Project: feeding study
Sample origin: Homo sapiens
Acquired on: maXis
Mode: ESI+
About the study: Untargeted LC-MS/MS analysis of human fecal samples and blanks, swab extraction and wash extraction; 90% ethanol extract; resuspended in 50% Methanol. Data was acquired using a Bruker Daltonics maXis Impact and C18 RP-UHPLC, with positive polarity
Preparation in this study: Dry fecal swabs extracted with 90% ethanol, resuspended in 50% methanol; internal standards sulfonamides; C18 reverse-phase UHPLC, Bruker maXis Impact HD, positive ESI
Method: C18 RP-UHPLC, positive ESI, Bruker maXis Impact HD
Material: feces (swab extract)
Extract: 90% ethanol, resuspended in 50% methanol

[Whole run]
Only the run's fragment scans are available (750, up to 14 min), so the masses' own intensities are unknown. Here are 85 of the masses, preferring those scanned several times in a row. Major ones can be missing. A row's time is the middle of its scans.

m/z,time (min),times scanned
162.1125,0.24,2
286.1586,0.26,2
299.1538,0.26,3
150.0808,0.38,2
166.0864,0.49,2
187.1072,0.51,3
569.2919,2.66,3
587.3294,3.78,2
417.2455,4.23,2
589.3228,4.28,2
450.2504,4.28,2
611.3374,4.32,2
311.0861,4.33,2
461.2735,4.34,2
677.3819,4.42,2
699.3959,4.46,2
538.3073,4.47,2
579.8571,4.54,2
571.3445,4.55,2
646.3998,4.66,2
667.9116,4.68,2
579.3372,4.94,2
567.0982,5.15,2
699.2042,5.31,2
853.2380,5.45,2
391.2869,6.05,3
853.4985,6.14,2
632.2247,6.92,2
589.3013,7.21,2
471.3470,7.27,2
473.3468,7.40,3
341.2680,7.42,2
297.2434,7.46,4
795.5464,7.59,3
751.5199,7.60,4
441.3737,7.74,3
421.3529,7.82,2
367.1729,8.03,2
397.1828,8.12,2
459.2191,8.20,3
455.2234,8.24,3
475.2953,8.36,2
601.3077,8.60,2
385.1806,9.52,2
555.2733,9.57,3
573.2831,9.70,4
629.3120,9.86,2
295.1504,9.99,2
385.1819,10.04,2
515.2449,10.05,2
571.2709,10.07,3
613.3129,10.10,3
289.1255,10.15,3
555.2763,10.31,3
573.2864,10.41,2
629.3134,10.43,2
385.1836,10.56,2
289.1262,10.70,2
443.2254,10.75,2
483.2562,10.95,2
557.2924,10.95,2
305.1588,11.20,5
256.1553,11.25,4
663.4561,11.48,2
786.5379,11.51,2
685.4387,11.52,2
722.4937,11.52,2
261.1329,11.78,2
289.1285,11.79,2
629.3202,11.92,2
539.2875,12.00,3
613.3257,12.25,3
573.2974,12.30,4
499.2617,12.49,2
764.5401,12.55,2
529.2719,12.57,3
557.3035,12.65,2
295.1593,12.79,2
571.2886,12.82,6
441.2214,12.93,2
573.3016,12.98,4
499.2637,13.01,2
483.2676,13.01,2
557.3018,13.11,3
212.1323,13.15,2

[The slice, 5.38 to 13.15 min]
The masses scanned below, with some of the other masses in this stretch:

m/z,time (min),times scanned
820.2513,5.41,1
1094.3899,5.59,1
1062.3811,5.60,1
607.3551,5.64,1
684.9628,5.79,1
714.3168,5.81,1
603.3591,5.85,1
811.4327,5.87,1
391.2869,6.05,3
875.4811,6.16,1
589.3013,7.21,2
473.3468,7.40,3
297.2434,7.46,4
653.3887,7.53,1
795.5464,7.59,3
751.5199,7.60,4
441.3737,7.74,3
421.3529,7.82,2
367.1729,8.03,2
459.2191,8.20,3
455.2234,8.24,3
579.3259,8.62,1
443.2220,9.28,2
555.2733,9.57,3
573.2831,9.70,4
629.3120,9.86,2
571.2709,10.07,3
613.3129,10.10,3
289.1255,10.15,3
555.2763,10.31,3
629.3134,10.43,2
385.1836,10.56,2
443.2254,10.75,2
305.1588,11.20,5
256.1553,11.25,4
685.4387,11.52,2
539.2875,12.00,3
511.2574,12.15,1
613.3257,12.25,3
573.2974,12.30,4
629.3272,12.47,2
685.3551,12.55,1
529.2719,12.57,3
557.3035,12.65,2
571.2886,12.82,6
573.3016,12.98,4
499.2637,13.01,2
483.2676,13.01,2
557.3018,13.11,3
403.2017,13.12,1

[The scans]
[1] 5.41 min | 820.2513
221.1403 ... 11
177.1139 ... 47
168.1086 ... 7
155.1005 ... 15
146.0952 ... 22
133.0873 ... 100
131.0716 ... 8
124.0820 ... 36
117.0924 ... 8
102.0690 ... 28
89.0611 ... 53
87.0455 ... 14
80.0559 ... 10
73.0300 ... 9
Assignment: Small ions: 89.0611 C4H9O2+, 87.0455 C4H7O2+, 73.0300 C3H5O2+. Often a marker: 89.0611 (polyethylene glycol unit); isomers are possible.

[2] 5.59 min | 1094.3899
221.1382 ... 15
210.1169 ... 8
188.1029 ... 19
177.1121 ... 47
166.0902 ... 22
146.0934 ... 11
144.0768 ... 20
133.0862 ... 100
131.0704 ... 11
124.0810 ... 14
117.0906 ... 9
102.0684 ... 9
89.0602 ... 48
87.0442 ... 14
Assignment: Small ions: 89.0602 C4H9O2+, 87.0442 C4H7O2+. Often a marker: 89.0602 (polyethylene glycol unit); isomers are possible.

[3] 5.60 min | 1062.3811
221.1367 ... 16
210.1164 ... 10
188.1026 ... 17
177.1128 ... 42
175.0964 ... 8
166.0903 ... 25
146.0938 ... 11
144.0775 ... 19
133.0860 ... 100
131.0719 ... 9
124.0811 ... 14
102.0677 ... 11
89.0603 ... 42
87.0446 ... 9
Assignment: Small ions: 89.0603 C4H9O2+, 87.0446 C4H7O2+. Often a marker: 89.0603 (polyethylene glycol unit); isomers are possible.

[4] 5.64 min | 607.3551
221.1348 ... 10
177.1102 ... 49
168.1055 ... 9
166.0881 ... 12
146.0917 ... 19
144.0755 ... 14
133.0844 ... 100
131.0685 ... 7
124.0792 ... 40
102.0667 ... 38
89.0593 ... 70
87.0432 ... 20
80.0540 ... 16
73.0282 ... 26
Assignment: Small ions: 146.0917 C5H12N3O2+, 89.0593 C4H9O2+, 87.0432 C4H7O2+, 73.0282 C3H5O2+. Often a marker: 89.0593 (polyethylene glycol unit); isomers are possible.

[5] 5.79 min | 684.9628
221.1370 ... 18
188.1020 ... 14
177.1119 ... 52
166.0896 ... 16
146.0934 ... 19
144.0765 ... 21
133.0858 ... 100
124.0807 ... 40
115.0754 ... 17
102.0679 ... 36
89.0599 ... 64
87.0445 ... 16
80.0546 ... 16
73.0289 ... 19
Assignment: Small ions: 89.0599 C4H9O2+, 87.0445 C4H7O2+, 73.0289 C3H5O2+. Often a marker: 89.0599 (polyethylene glycol unit); isomers are possible.

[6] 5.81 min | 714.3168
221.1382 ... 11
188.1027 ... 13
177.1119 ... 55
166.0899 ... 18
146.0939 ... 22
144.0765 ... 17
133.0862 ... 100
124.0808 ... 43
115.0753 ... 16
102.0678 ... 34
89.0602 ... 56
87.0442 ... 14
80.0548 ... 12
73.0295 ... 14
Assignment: Small ions: 89.0602 C4H9O2+, 87.0442 C4H7O2+, 73.0295 C3H5O2+. Often a marker: 89.0602 (polyethylene glycol unit); isomers are possible.

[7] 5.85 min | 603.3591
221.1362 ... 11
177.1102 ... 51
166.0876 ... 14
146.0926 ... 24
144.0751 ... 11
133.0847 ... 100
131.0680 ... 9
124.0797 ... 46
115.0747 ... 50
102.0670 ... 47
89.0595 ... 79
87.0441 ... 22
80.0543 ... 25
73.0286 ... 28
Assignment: Small ions: 89.0595 C4H9O2+, 87.0441 C4H7O2+, 73.0286 C3H5O2+. Often a marker: 89.0595 (polyethylene glycol unit); isomers are possible.

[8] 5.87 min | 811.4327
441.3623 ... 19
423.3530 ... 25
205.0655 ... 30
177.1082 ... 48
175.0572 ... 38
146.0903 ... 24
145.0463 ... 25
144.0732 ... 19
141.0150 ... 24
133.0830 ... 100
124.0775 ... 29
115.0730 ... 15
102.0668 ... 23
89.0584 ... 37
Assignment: Small ions: 89.0584 C4H9O2+. Often a marker: 89.0584 (polyethylene glycol unit); isomers are possible.

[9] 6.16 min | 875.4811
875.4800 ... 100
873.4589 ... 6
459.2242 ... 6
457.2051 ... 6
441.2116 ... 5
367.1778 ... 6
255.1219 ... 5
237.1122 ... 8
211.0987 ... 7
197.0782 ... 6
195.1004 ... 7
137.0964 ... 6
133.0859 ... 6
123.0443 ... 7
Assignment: Ion C45H72NaO15+, likely [M+Na]+ of C45H72O15; structure open. This ion alone may not settle the call. (p = 0.88)

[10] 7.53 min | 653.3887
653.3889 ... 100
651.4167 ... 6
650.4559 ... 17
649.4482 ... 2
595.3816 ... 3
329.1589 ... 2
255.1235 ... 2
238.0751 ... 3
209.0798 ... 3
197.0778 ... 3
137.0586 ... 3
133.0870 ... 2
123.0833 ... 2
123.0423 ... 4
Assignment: Ion C33H58NaO11+, likely [M+Na]+ of C33H58O11; structure open. This ion alone may not settle the call. (p = 0.84)

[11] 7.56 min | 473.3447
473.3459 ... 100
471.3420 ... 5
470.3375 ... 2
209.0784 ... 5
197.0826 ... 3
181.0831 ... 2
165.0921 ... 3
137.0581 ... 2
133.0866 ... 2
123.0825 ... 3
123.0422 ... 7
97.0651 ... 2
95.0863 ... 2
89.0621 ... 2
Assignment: Small ions: 123.0825 C8H11O+, 95.0863 C7H11+.

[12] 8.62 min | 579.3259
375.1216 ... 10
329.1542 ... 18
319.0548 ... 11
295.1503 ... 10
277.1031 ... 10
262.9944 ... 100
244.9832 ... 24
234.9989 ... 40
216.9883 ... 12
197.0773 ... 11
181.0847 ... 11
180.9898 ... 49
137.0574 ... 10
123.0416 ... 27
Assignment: Ion formula probably C28H52O10P+. This ion alone may not settle the call. (p = 0.77)

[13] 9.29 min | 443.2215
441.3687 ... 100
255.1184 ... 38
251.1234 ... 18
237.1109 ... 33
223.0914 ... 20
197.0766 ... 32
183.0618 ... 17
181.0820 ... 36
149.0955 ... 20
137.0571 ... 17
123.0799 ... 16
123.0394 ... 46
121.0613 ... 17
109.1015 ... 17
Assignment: Ion formula probably C20H36NaO9+. This scan alone may not settle the call.

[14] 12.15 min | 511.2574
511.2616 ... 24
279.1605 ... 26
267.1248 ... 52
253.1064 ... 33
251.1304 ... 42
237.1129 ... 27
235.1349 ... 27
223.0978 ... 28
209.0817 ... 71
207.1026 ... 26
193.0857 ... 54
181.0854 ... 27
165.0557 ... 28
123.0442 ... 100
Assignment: Tentative formulas, best first: C26H39O10+, score 0.11.

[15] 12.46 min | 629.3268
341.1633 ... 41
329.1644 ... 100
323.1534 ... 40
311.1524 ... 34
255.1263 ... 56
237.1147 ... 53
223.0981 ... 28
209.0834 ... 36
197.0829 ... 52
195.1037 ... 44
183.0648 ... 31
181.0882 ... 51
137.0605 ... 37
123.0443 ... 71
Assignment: Tentative formulas, best first: C28H54O13P+, score 0.10.

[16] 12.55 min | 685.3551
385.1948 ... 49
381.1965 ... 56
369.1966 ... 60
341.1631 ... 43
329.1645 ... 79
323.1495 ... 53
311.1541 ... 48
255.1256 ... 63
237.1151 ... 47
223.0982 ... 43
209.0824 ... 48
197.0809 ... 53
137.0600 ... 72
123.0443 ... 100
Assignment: No confident match or formula.

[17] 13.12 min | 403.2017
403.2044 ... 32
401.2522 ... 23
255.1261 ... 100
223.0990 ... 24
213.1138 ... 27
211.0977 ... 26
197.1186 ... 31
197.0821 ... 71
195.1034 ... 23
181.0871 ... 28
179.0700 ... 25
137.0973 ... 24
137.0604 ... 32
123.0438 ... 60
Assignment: Not annotated.

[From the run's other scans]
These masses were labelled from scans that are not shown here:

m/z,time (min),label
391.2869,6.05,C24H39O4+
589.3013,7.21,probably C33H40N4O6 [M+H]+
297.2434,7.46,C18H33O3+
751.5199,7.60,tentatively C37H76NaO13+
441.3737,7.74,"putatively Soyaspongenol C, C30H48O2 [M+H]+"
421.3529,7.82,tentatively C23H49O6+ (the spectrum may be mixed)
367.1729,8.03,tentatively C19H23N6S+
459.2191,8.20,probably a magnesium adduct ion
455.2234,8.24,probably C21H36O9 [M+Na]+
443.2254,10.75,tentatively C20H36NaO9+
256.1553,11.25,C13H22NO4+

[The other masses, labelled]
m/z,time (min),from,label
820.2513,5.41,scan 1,no label
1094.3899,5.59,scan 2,no label
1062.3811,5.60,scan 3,no label
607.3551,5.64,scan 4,no label
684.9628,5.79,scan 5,no label
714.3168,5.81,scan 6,no label
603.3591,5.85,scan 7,no label
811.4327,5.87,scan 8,no label
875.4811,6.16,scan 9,probably C45H72O15 [M+Na]+
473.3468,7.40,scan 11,no label
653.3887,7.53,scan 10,probably C33H58O11 [M+Na]+
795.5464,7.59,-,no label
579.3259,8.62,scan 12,tentatively C28H52O10P+
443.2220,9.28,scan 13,tentatively C20H36NaO9+
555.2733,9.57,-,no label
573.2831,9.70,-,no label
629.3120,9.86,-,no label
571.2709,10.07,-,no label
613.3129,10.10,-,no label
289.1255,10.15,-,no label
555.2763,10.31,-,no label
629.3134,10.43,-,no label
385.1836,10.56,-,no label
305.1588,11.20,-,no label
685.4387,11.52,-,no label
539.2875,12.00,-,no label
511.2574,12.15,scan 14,no label
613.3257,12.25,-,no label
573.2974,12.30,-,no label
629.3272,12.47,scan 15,no label
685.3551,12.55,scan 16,no label
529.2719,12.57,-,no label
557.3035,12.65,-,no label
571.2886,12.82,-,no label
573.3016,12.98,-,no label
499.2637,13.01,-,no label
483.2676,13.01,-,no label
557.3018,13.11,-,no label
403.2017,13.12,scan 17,no label